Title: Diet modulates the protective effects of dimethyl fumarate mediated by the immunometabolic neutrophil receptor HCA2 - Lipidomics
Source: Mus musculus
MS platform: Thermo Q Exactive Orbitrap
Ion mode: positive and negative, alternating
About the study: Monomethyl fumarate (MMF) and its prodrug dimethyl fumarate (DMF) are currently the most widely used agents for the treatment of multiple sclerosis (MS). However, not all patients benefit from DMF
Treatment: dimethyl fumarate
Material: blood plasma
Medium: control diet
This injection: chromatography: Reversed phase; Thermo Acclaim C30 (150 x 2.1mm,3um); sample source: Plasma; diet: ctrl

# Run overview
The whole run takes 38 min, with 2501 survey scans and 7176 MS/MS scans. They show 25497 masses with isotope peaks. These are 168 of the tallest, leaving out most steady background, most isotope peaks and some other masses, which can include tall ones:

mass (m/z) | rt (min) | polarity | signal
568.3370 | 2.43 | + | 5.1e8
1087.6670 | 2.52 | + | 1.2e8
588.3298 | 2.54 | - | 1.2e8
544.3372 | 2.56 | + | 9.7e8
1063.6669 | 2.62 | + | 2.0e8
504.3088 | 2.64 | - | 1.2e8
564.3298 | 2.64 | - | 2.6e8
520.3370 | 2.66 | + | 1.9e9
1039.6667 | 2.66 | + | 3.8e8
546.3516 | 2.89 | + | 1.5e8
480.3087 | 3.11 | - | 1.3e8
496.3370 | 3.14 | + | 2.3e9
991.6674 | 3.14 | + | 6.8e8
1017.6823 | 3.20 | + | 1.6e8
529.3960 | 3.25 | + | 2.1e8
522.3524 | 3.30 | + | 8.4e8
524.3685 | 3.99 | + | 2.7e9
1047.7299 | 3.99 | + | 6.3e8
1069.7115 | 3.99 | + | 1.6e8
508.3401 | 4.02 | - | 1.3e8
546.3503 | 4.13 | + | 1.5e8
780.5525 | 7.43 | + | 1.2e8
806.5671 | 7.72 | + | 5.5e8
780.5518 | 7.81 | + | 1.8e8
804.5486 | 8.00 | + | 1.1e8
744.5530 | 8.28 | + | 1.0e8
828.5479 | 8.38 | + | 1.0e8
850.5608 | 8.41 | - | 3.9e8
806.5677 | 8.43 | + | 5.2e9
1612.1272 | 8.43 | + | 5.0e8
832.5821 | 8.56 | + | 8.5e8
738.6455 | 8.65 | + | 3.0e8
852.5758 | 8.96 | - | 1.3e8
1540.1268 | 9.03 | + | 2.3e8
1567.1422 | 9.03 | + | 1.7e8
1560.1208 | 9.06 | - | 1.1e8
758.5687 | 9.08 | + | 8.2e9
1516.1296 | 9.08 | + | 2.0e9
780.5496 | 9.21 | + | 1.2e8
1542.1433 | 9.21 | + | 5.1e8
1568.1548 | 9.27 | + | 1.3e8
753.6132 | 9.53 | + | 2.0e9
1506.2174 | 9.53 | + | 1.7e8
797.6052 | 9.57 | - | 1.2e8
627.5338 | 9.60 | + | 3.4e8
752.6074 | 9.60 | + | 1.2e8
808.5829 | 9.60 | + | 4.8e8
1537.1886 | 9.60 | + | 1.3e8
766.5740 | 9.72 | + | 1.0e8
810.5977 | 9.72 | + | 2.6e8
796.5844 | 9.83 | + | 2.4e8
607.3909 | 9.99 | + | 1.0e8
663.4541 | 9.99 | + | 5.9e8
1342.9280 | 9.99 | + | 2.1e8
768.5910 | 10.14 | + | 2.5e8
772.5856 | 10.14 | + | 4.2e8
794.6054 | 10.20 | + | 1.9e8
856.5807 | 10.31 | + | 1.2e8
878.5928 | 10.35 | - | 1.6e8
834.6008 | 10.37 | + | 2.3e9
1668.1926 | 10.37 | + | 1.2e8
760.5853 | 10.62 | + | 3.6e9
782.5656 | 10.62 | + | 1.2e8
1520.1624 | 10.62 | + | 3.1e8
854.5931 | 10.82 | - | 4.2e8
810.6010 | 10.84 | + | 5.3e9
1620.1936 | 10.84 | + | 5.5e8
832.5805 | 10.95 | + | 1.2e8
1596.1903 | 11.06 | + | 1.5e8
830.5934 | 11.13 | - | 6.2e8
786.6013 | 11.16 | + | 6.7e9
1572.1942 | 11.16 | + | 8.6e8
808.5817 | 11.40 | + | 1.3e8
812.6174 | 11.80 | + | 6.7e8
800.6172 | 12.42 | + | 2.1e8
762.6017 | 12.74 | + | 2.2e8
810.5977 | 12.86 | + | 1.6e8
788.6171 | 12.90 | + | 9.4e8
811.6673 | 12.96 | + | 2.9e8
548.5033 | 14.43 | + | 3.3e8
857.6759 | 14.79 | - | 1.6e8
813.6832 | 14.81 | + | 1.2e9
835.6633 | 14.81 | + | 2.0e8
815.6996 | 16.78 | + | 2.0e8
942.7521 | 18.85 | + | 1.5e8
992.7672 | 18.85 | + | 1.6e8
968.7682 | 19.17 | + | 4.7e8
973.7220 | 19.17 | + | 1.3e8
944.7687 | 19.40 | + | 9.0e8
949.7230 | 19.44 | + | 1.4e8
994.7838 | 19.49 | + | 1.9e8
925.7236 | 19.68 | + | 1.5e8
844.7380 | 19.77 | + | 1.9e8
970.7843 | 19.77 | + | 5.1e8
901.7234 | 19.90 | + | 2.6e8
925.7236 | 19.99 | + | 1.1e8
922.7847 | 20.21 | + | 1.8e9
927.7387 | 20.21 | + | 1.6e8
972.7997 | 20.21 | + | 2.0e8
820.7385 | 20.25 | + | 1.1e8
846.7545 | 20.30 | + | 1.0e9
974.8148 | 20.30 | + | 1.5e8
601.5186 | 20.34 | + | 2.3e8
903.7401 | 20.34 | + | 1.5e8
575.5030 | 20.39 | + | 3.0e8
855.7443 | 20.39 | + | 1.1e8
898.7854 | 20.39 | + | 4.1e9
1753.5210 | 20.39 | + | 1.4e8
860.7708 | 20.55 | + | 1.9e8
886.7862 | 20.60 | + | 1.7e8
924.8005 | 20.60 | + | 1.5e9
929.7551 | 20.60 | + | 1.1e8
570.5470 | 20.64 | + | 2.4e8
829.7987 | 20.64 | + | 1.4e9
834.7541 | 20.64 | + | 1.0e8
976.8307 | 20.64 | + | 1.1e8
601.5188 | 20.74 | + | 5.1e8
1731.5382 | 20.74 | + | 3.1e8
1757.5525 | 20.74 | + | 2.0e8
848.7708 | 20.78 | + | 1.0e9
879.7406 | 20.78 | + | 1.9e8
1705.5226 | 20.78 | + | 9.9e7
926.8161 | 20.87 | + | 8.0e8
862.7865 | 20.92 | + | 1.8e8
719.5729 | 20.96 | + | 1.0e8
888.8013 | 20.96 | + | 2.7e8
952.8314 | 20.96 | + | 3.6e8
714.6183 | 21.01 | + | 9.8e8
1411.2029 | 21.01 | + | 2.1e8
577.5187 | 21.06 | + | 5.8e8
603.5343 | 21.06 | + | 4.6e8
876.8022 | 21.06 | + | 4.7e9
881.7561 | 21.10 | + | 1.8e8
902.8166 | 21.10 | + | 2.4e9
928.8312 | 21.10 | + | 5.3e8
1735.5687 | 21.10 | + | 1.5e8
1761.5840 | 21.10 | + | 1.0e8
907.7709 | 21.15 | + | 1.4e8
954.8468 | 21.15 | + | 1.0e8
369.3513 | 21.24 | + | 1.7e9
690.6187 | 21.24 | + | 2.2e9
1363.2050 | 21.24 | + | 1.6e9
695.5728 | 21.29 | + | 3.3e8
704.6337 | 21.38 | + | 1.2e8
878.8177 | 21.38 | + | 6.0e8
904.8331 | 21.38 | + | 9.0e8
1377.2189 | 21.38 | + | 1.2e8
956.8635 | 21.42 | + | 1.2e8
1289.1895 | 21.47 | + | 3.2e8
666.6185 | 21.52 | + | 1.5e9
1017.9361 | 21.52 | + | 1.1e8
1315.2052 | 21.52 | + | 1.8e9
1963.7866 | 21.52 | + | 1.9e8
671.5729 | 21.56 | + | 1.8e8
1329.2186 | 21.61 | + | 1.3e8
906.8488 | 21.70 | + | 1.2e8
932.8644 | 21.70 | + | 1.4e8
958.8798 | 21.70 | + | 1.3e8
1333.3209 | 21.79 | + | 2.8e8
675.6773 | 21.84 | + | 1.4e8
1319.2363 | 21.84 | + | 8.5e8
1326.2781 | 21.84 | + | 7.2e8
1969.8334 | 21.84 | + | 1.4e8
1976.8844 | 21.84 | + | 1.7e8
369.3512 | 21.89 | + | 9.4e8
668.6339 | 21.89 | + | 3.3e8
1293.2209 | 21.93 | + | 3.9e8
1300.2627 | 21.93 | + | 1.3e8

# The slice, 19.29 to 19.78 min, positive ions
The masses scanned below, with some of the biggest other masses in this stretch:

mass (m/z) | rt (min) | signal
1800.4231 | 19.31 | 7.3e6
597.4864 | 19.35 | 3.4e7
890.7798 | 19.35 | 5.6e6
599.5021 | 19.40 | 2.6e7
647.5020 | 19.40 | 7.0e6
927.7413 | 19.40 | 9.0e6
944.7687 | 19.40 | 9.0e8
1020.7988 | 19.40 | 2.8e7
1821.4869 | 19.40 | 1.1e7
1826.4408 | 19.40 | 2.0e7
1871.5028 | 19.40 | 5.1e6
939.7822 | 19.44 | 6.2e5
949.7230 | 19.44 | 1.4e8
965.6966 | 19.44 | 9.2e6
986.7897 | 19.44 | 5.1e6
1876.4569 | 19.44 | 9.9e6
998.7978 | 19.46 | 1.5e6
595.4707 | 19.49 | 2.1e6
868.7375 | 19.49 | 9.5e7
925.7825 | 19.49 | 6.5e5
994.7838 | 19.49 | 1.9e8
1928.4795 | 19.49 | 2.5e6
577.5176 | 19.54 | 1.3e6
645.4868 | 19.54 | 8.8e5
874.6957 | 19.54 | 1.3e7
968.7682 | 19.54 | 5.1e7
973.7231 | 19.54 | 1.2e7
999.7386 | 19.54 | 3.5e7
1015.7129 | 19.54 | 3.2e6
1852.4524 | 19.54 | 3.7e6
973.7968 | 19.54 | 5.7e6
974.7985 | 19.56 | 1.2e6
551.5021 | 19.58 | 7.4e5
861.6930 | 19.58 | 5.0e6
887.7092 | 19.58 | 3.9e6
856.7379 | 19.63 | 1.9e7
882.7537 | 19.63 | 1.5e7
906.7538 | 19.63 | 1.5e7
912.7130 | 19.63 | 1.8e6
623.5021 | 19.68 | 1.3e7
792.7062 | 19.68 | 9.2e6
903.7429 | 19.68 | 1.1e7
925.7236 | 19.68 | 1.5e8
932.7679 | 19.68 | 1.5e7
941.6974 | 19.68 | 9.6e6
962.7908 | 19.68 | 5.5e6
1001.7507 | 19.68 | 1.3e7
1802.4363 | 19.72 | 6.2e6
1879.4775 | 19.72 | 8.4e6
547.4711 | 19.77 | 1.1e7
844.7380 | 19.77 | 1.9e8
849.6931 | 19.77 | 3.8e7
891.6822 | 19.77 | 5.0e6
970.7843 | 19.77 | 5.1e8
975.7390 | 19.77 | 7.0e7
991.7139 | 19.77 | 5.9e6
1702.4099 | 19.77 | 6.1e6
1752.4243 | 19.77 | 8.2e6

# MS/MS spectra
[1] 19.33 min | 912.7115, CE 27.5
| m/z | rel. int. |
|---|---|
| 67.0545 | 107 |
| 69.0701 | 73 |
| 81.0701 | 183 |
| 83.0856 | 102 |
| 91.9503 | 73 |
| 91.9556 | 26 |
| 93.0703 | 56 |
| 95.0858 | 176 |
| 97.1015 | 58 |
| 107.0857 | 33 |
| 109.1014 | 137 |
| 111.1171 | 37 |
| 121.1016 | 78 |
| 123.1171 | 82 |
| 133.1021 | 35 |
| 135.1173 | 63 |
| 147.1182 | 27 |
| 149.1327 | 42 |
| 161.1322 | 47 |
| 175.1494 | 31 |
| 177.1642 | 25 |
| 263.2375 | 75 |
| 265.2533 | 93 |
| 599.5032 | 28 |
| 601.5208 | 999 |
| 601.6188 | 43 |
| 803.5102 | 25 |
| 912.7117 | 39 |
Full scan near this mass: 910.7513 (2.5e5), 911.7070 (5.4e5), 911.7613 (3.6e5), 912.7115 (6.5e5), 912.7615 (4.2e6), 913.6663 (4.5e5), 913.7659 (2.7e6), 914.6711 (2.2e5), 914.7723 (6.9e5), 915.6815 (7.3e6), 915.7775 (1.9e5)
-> Low-mass fragments fit 135.1173 C10H15+, 123.1171 C9H15+, 121.1016 C9H13+, 109.1014 C8H13+, 97.1015 C7H13+, 95.0858 C7H11+, 93.0703 C7H9+, 83.0856 C6H11+, 81.0701 C6H9+, 69.0701 C5H9+, 67.0545 C5H7+. The spectrum may be mixed.

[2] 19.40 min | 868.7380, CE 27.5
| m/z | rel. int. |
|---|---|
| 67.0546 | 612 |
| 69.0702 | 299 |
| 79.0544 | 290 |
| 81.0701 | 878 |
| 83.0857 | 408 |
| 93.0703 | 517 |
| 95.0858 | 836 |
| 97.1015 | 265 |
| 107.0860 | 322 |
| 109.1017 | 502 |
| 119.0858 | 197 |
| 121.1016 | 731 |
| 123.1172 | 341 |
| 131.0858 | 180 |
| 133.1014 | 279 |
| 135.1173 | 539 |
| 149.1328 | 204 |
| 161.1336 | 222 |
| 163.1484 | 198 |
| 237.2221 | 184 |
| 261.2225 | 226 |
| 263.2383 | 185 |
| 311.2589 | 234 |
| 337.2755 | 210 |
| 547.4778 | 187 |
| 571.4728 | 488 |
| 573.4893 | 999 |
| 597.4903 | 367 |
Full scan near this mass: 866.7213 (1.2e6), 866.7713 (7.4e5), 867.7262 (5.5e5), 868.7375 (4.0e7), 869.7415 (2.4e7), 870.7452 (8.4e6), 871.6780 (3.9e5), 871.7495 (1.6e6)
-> Level 3: TG 52:6 | C55H94O6 | [M+NH4]+.
Assigned peaks: m/z 67.0546 C5H7+; m/z 69.0702 C5H9+; m/z 79.0544 C6H7+; m/z 81.0701 C6H9+; m/z 83.0857 C6H11+; m/z 93.0703 C7H9+; m/z 95.0858 C7H11+; m/z 97.1015 C7H13+; m/z 107.0860 C8H11+; m/z 109.1017 C8H13+; m/z 119.0858 C9H11+; m/z 121.1016 C9H13+; m/z 123.1172 C9H15+; m/z 131.0858 C10H11+; m/z 133.1014 C10H13+; m/z 135.1173 C10H15+; m/z 149.1328 C11H17+; m/z 161.1336 C12H17+; m/z 163.1484 C12H19+; m/z 237.2221 C16H29O+; m/z 261.2225 C18H29O+; m/z 263.2383 C18H31O+; m/z 311.2589 C19H35O3+; m/z 337.2755 C21H37O3+; m/z 571.4728 C37H63O4+; m/z 573.4893 C37H65O4+; m/z 597.4903 C39H65O4+

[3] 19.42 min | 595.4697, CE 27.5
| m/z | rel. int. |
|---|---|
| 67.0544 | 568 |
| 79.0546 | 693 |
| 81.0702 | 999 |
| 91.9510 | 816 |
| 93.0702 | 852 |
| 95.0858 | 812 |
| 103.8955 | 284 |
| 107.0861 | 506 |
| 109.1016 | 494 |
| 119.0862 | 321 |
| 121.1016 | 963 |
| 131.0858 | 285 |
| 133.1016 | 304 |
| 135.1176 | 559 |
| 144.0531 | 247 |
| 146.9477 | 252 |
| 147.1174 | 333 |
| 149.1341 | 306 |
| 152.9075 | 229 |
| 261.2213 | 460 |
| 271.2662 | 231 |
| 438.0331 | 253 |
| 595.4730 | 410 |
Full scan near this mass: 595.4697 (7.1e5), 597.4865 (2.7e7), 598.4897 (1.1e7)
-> Low-mass fragments fit 149.1341 C11H17+, 147.1174 C11H15+, 135.1176 C10H15+, 133.1016 C10H13+, 131.0858 C10H11+, 121.1016 C9H13+, 119.0862 C9H11+, 109.1016 C8H13+, 107.0861 C8H11+, 95.0858 C7H11+, 93.0702 C7H9+, 81.0702 C6H9+, 79.0546 C6H7+, 67.0544 C5H7+.

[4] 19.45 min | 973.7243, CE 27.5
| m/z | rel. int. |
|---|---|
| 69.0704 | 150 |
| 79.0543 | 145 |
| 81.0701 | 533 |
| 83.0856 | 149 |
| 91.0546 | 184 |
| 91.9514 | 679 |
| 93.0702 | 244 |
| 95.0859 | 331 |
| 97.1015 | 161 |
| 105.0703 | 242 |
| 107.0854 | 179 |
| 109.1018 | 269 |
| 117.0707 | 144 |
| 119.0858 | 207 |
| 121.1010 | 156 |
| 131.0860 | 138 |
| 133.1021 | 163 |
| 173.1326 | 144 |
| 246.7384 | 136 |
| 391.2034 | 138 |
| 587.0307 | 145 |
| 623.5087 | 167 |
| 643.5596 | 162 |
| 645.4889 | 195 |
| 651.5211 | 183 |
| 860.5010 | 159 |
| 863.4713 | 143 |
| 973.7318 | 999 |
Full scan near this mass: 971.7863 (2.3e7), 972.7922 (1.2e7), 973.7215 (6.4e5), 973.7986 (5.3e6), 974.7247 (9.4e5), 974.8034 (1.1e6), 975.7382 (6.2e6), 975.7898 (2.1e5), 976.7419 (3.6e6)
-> Low-mass fragments fit 133.1021 C10H13+, 131.0860 C10H11+, 119.0858 C9H11+, 117.0707 C9H9+, 109.1018 C8H13+, 105.0703 C8H9+, 97.1015 C7H13+, 95.0859 C7H11+, 93.0702 C7H9+, 91.0546 C7H7+, 83.0856 C6H11+, 81.0701 C6H9+, 79.0543 C6H7+, 69.0704 C5H9+. The spectrum may be mixed.

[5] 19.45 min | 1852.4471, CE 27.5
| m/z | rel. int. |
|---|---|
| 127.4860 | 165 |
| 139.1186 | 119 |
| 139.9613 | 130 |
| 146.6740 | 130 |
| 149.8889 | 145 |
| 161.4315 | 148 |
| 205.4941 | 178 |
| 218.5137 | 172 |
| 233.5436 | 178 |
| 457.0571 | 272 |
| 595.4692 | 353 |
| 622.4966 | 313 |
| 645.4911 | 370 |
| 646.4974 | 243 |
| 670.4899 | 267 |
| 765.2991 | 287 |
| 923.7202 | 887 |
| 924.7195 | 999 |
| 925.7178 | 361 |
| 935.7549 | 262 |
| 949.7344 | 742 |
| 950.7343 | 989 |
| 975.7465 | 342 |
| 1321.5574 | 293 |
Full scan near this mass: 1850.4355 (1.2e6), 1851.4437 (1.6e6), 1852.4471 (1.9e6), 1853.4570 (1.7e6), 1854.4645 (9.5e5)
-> Ion formula probably C120H196NaO12+. This ion alone may not settle the call. Some main peaks are unassigned, so the spectrum may be mixed.

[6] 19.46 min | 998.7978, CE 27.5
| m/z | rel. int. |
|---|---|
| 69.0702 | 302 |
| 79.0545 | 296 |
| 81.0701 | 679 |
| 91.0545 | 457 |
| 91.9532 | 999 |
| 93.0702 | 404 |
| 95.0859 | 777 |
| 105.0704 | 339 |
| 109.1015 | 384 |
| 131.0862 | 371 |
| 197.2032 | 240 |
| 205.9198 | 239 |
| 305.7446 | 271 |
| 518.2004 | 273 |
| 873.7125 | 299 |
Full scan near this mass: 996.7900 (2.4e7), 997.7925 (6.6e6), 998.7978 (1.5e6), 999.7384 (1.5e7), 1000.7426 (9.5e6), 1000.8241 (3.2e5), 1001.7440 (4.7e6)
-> Low-mass fragments fit 131.0862 C10H11+, 109.1015 C8H13+, 105.0704 C8H9+, 95.0859 C7H11+, 93.0702 C7H9+, 91.0545 C7H7+, 81.0701 C6H9+, 79.0545 C6H7+, 69.0702 C5H9+.

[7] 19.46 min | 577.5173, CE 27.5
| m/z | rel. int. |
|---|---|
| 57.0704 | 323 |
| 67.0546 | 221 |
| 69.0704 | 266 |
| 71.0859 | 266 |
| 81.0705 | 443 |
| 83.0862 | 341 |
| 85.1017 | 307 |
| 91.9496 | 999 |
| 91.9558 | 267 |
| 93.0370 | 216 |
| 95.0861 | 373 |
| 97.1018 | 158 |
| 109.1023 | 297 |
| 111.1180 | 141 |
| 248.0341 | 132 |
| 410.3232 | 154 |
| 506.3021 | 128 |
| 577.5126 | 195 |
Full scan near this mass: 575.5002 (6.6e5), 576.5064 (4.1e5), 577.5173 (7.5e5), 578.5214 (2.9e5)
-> Ion formula probably C37H69O4+. (p = 0.82). Likely class: Glycerolipids.
Assigned peaks: m/z 57.0704 C4H9+; m/z 67.0546 C5H7+; m/z 69.0704 C5H9+; m/z 71.0859 C5H11+; m/z 81.0705 C6H9+; m/z 83.0862 C6H11+; m/z 85.1017 C6H13+; m/z 95.0861 C7H11+; m/z 97.1018 C7H13+; m/z 109.1023 C8H13+; m/z 111.1180 C8H15+

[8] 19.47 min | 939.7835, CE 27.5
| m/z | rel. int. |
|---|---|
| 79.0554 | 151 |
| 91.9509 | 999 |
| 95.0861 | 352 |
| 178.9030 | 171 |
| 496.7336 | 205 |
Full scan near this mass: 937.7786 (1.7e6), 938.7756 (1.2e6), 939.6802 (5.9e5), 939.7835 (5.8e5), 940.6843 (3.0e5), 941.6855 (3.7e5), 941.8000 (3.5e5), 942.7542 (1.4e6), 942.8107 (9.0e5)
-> Ion formula probably C59H104NO7+. The selected precursor is its M+1 isotope peak. The spectrum may be mixed.

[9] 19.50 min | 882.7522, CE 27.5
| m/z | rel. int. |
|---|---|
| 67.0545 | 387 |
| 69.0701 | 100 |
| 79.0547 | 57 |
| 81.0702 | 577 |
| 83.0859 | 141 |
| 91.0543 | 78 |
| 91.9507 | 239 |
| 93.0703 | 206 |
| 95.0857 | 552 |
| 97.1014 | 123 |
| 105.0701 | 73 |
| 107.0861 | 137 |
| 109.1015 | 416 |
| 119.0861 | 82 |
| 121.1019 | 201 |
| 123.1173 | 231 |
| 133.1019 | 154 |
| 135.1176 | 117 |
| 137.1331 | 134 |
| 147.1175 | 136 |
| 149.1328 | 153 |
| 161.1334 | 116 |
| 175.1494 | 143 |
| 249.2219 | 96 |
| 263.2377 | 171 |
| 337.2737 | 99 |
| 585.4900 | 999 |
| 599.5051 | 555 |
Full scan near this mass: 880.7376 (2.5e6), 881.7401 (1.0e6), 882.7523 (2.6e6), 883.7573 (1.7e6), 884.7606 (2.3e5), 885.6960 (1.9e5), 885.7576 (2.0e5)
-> Lipid: TG 53:6 (C56H96O6, [M+NH4]+).
Assigned peaks: m/z 67.0545 C5H7+; m/z 69.0701 C5H9+; m/z 79.0547 C6H7+; m/z 81.0702 C6H9+; m/z 83.0859 C6H11+; m/z 91.0543 C7H7+; m/z 93.0703 C7H9+; m/z 95.0857 C7H11+; m/z 97.1014 C7H13+; m/z 105.0701 C8H9+; m/z 107.0861 C8H11+; m/z 109.1015 C8H13+; m/z 119.0861 C9H11+; m/z 121.1019 C9H13+; m/z 123.1173 C9H15+; m/z 133.1019 C10H13+; m/z 135.1176 C10H15+; m/z 137.1331 C10H17+; m/z 147.1175 C11H15+; m/z 149.1328 C11H17+; m/z 161.1334 C12H17+; m/z 175.1494 C13H19+; m/z 249.2219 C17H29O+; m/z 263.2377 C18H31O+; m/z 337.2737 C21H37O3+; m/z 585.4900 C38H65O4+; m/z 599.5051 C39H67O4+

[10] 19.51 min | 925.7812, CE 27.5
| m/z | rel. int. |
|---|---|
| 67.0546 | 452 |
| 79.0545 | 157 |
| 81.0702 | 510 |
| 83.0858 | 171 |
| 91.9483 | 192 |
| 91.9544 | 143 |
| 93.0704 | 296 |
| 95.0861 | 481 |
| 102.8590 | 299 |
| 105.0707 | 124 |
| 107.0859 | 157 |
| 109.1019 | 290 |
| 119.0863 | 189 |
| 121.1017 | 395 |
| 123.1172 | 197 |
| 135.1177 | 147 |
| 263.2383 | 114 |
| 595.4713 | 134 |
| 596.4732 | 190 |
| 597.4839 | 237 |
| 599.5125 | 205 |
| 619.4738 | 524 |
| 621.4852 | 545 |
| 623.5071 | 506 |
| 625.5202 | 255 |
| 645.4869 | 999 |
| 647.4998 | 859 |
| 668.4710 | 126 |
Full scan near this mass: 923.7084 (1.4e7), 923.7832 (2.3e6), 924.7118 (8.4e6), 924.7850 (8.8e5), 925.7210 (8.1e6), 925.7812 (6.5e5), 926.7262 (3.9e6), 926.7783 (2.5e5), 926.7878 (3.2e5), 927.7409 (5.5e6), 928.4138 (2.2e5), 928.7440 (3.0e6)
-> Low-mass fragments fit 135.1177 C10H15+, 123.1172 C9H15+, 121.1017 C9H13+, 119.0863 C9H11+, 109.1019 C8H13+, 107.0859 C8H11+, 105.0707 C8H9+, 95.0861 C7H11+, 93.0704 C7H9+, 83.0858 C6H11+, 81.0702 C6H9+, 79.0545 C6H7+, 67.0546 C5H7+. The spectrum may be mixed.

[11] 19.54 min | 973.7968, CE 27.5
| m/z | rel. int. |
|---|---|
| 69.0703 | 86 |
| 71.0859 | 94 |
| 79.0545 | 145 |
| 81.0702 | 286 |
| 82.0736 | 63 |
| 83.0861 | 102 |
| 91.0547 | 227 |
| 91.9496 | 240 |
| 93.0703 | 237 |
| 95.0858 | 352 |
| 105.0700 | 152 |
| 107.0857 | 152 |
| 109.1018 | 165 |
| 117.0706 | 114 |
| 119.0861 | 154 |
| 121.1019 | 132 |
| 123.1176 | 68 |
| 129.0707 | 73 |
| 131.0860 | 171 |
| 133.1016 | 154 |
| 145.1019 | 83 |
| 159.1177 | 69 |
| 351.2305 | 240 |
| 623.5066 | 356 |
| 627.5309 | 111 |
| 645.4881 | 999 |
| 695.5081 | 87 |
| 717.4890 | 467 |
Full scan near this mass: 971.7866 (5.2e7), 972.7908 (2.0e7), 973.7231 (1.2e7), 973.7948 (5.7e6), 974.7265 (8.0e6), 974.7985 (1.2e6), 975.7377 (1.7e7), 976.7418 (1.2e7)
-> Ion formula probably C62H105N2O6+. This ion alone may not settle the call. (p = 0.65) The spectrum may be mixed.
Assigned peaks: m/z 69.0703 C5H9+; m/z 71.0859 C5H11+; m/z 79.0545 C6H7+; m/z 81.0702 C6H9+; m/z 83.0861 C6H11+; m/z 91.0547 C7H7+; m/z 93.0703 C7H9+; m/z 95.0858 C7H11+; m/z 105.0700 C8H9+; m/z 107.0857 C8H11+; m/z 109.1018 C8H13+; m/z 117.0706 C9H9+; m/z 119.0861 C9H11+; m/z 121.1019 C9H13+; m/z 123.1176 C9H15+; m/z 129.0707 C10H9+; m/z 131.0860 C10H11+; m/z 133.1016 C10H13+; m/z 145.1019 C11H13+; m/z 159.1177 C12H15+

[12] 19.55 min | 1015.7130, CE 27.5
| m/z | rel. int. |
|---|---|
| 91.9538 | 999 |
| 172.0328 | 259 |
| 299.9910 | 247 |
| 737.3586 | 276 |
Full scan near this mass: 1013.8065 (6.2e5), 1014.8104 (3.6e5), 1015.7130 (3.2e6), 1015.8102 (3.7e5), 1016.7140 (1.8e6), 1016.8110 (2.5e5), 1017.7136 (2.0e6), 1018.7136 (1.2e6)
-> Ion formula probably C65H100KO6+. This ion alone may not settle the call. Some main peaks are unassigned, so the spectrum may be mixed.

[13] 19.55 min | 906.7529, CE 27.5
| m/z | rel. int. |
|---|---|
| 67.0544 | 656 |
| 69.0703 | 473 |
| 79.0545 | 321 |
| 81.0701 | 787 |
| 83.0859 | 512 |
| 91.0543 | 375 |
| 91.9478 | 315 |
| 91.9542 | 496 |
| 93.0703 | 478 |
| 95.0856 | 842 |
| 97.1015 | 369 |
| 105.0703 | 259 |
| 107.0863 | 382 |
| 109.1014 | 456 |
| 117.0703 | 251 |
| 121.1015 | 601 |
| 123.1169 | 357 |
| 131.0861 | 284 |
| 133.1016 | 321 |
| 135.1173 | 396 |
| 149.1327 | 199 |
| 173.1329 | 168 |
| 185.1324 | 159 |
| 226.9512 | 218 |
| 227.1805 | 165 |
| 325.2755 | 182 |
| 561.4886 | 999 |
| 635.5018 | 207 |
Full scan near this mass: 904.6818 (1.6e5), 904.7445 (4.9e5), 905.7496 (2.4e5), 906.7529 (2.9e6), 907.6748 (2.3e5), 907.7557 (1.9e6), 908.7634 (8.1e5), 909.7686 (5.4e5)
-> Ion formula probably C58H100NO6+.
Assigned peaks: m/z 67.0544 C5H7+; m/z 69.0703 C5H9+; m/z 79.0545 C6H7+; m/z 81.0701 C6H9+; m/z 83.0859 C6H11+; m/z 91.0543 C7H7+; m/z 93.0703 C7H9+; m/z 95.0856 C7H11+; m/z 97.1015 C7H13+; m/z 105.0703 C8H9+; m/z 107.0863 C8H11+; m/z 109.1014 C8H13+; m/z 117.0703 C9H9+; m/z 121.1015 C9H13+; m/z 123.1169 C9H15+; m/z 131.0861 C10H11+; m/z 133.1016 C10H13+; m/z 135.1173 C10H15+; m/z 149.1327 C11H17+; m/z 173.1329 C13H17+; m/z 185.1324 C14H17+; m/z 227.1805 C17H23+; m/z 325.2755 C20H37O3+; m/z 561.4886 C36H65O4+; m/z 635.5018 C42H67O4+

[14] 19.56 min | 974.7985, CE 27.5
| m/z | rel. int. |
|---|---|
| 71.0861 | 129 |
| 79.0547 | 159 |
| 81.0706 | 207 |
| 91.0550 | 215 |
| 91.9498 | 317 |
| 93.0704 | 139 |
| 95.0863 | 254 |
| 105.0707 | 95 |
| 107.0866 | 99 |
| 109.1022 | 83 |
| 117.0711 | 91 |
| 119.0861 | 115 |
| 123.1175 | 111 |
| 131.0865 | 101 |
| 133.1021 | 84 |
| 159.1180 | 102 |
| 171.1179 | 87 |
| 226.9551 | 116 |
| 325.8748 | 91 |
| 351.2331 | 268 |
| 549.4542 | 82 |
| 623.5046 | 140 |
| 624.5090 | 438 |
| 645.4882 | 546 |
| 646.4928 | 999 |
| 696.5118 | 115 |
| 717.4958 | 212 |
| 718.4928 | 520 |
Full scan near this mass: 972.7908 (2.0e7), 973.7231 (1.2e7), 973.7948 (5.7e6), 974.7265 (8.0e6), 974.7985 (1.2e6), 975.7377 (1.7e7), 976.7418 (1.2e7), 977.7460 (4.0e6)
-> Low-mass fragments fit 171.1179 C13H15+, 159.1180 C12H15+, 133.1021 C10H13+, 131.0865 C10H11+, 123.1175 C9H15+, 119.0861 C9H11+, 117.0711 C9H9+, 109.1022 C8H13+, 107.0866 C8H11+, 105.0707 C8H9+, 95.0863 C7H11+, 93.0704 C7H9+, 91.0550 C7H7+, 81.0706 C6H9+, 79.0547 C6H7+, 71.0861 C5H11+. The spectrum may be mixed.

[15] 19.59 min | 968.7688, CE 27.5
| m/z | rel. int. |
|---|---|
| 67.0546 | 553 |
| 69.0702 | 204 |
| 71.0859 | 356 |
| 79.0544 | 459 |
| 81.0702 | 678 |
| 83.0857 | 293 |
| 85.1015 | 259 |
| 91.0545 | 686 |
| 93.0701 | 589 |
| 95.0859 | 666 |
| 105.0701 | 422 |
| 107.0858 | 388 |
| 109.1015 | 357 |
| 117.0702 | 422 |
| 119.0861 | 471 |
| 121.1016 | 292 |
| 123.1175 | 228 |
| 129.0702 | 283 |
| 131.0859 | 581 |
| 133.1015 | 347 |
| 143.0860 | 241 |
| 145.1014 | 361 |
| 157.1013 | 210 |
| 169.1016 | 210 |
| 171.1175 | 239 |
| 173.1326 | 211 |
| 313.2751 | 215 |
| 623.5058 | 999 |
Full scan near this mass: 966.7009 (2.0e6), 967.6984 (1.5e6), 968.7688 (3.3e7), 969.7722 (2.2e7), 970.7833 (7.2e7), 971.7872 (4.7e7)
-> [M+NH4]+ of TG 60:12, C63H98O6 (rule-based lipid annotation). Sum composition; the individual chains are not resolved.
Assigned peaks: m/z 67.0546 C5H7+; m/z 69.0702 C5H9+; m/z 71.0859 C5H11+; m/z 79.0544 C6H7+; m/z 81.0702 C6H9+; m/z 83.0857 C6H11+; m/z 85.1015 C6H13+; m/z 91.0545 C7H7+; m/z 93.0701 C7H9+; m/z 95.0859 C7H11+; m/z 105.0701 C8H9+; m/z 107.0858 C8H11+; m/z 109.1015 C8H13+; m/z 117.0702 C9H9+; m/z 119.0861 C9H11+; m/z 121.1016 C9H13+; m/z 123.1175 C9H15+; m/z 129.0702 C10H9+; m/z 131.0859 C10H11+; m/z 133.1015 C10H13+; m/z 143.0860 C11H11+; m/z 145.1014 C11H13+; m/z 157.1013 C12H13+; m/z 169.1016 C13H13+; m/z 171.1175 C13H15+; m/z 173.1326 C13H17+; m/z 313.2751 C19H37O3+; m/z 623.5058 C41H67O4+

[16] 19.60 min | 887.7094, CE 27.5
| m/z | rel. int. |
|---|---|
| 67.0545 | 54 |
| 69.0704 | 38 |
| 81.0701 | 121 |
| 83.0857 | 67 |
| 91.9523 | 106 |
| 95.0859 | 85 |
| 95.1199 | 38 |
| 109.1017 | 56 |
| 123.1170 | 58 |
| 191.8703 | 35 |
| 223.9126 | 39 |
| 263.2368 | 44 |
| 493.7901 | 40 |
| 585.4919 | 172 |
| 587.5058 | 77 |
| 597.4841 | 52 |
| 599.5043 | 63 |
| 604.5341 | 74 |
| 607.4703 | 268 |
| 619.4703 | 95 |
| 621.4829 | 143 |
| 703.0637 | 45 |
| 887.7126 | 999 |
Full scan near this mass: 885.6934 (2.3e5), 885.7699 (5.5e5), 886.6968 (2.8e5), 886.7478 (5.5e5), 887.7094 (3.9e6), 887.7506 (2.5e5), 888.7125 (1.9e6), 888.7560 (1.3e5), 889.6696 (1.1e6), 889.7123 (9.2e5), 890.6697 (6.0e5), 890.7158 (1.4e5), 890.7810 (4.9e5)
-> Comes out with scan 9, and together they fit one molecule, C56H96O6, as [M+NH4]+ there and [M+Na]+ here. That would make the ion C56H96NaO6+.
Assigned peaks: m/z 67.0545 C5H7+; m/z 69.0704 C5H9+; m/z 81.0701 C6H9+; m/z 83.0857 C6H11+; m/z 95.0859 C7H11+; m/z 109.1017 C8H13+; m/z 123.1170 C9H15+; m/z 597.4841 C37H66NaO4+; m/z 621.4829 C39H66NaO4+; m/z 887.7126 precursor

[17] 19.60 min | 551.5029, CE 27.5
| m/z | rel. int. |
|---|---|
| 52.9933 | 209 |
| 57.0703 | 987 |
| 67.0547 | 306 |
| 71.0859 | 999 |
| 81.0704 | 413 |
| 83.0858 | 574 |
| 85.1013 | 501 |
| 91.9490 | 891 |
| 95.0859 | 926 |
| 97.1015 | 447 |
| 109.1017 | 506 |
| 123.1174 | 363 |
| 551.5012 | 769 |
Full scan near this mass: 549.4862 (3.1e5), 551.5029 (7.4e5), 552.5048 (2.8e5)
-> Ion formula probably C35H67O4+.
Assigned peaks: m/z 57.0703 C4H9+; m/z 67.0547 C5H7+; m/z 71.0859 C5H11+; m/z 81.0704 C6H9+; m/z 83.0858 C6H11+; m/z 85.1013 C6H13+; m/z 95.0859 C7H11+; m/z 97.1015 C7H13+; m/z 109.1017 C8H13+; m/z 123.1174 C9H15+; m/z 551.5012 precursor

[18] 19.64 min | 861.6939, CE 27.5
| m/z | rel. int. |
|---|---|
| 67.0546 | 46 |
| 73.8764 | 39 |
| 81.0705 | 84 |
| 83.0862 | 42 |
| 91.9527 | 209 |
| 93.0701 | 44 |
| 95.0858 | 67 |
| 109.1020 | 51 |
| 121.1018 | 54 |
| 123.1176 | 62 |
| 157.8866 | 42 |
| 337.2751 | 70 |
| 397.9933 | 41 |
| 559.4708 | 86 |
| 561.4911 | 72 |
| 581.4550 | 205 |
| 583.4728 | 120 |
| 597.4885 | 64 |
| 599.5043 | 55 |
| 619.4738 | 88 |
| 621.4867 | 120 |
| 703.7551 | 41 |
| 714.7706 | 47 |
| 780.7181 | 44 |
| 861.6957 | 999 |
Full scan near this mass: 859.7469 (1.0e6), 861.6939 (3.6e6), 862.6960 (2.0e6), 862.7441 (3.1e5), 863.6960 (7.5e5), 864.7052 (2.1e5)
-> The ion is C54H94NaO6+. (p = 0.98). Likely class: Glycerolipids.
Assigned peaks: m/z 67.0546 C5H7+; m/z 81.0705 C6H9+; m/z 83.0862 C6H11+; m/z 93.0701 C7H9+; m/z 95.0858 C7H11+; m/z 109.1020 C8H13+; m/z 121.1018 C9H13+; m/z 123.1176 C9H15+; m/z 619.4738 C39H64NaO4+; m/z 861.6957 precursor

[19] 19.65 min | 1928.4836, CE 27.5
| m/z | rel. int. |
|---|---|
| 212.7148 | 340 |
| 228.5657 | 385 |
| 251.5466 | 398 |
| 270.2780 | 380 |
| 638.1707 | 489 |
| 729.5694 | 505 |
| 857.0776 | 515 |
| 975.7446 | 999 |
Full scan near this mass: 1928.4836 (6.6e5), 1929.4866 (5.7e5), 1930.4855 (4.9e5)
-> Ion formula probably C126H200NaO12+. This ion alone may not settle the call. Some main peaks are unassigned, so the spectrum may be mixed.

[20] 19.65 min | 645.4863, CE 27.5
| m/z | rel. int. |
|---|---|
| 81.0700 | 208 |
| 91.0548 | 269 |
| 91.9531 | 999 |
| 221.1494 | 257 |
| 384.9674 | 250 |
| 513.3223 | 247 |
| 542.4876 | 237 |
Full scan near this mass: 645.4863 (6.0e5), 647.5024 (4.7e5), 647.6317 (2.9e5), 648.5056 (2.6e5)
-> The ion is C41H66NaO4+. This ion alone may not settle the call. Some main peaks are unassigned, so the spectrum may be mixed.

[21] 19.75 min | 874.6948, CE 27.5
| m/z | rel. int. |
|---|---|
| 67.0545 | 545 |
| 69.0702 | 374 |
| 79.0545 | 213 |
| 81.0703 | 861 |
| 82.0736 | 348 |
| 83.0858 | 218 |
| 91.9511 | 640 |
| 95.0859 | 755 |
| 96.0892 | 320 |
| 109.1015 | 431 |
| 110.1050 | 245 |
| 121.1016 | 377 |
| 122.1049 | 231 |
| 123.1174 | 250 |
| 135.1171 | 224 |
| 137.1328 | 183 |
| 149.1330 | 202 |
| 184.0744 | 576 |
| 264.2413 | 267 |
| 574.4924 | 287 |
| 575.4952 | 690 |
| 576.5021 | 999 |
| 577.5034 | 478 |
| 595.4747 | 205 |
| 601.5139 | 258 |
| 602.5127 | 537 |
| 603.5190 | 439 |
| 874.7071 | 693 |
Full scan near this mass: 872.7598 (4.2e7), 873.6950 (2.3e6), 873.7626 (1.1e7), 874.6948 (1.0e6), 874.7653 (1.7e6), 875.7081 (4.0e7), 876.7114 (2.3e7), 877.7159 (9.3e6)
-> Low-mass fragments fit 149.1330 C11H17+, 137.1328 C10H17+, 135.1171 C10H15+, 123.1174 C9H15+, 121.1016 C9H13+, 109.1015 C8H13+, 95.0859 C7H11+, 83.0858 C6H11+, 81.0703 C6H9+, 79.0545 C6H7+, 69.0702 C5H9+, 67.0545 C5H7+. The spectrum may be mixed.

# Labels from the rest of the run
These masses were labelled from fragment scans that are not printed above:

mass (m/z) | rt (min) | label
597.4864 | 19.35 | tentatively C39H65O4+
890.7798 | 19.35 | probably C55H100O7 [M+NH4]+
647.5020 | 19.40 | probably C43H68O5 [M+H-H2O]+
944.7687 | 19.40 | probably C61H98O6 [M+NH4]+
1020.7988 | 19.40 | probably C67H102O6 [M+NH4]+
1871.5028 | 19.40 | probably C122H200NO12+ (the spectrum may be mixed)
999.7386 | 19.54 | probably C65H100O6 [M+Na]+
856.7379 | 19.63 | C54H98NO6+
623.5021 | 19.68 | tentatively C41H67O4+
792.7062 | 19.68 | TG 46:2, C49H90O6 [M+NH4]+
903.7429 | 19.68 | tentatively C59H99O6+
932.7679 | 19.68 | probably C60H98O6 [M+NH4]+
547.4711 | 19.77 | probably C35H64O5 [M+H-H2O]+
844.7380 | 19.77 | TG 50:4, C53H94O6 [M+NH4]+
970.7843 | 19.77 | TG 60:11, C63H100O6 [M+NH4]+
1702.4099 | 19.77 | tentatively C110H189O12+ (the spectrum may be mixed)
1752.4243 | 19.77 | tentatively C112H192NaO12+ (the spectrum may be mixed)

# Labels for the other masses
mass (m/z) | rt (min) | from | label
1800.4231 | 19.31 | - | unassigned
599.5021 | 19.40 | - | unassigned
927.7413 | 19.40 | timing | probably [M+H]+ of the molecule that gives 944.7687 (C61H98O6)
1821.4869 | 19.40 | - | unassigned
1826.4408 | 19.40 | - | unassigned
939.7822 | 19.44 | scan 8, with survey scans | probably an isotope peak of 938.7777
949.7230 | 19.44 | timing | probably [M+Na]+ of the molecule that gives 944.7687 (C61H98O6)
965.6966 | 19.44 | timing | probably [M+K]+ of the molecule that gives 944.7687 (C61H98O6)
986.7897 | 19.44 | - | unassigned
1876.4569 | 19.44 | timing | probably [2M+Na]+ of the molecule that gives 944.7687 (C61H98O6)
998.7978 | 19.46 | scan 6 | unassigned
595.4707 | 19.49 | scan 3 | unassigned
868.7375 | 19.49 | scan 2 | TG 52:6, C55H94O6 [M+NH4]+
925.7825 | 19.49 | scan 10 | unassigned
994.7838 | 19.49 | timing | probably [M+NH4]+ of the molecule that gives 999.7386 (C65H100O6)
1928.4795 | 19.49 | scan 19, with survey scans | probably an isotope peak of 1927.4757, and not the ion that its scan alone suggests
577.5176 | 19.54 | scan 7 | tentatively C37H69O4+
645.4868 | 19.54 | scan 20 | probably C41H66NaO4+ (the spectrum may be mixed)
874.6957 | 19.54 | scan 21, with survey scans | probably an isotope peak of 873.6928
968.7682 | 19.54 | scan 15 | TG 60:12, C63H98O6 [M+NH4]+
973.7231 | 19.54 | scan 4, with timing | probably [M+Na]+ of the molecule that gives 968.7682 (TG 60:12)
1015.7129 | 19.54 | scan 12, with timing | probably [M+K]+ of the molecule that gives 999.7386 (C65H100O6)
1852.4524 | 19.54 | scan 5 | tentatively C120H196NaO12+ (the spectrum may be mixed)
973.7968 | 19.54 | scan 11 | tentatively C62H105N2O6+ (the spectrum may be mixed)
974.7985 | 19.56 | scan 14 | unassigned
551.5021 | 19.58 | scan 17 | tentatively C35H67O4+
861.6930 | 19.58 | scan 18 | C54H94NaO6+
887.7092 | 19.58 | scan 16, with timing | probably [M+Na]+ of the molecule that gives 882.7537 (TG 53:6)
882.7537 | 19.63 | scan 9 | TG 53:6, C56H96O6 [M+NH4]+
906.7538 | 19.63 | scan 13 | tentatively C58H100NO6+
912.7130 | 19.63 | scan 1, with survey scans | probably an isotope peak of 911.7101
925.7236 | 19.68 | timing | probably [M+Na]+ of the molecule that gives 903.7429 (tentatively C59H98O6)
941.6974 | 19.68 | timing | probably [M+K]+ of the molecule that gives 903.7429 (tentatively C59H98O6)
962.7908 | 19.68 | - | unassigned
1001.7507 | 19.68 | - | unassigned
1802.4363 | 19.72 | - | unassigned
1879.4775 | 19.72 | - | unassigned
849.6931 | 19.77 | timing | probably [M+Na]+ of the molecule that gives 844.7380 (TG 50:4)
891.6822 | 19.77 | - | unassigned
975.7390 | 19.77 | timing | probably [M+Na]+ of the molecule that gives 970.7843 (TG 60:11)
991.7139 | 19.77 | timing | probably [M+K]+ of the molecule that gives 970.7843 (TG 60:11)

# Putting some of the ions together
- At 19.40 min, 5 masses probably come from one molecule, C61H98O6: 944.7687 [M+NH4]+, 927.7413 [M+H]+, 949.7230 [M+Na]+, 965.6966 [M+K]+ and 1876.4569 [2M+Na]+.
- At 19.54 min, 2 masses probably come from one molecule, TG 60:12 (C63H98O6): 968.7682 [M+NH4]+ and 973.7231 [M+Na]+.
- At 19.54 min, 3 masses probably come from one molecule, C65H100O6: 999.7386 [M+Na]+, 994.7838 [M+NH4]+ and 1015.7129 [M+K]+.
- At 19.63 min, 2 masses probably come from one molecule, TG 53:6 (C56H96O6): 882.7537 [M+NH4]+ and 887.7092 [M+Na]+.
- At 19.68 min, 3 masses probably come from one molecule, C59H98O6: 903.7429 [M+H]+, 925.7236 [M+Na]+ and 941.6974 [M+K]+.
- At 19.77 min, 3 masses probably come from one molecule, TG 60:11 (C63H100O6): 970.7843 [M+NH4]+, 975.7390 [M+Na]+ and 991.7139 [M+K]+.
- At 19.77 min, 2 masses probably come from one molecule, TG 50:4 (C53H94O6): 844.7380 [M+NH4]+ and 849.6931 [M+Na]+.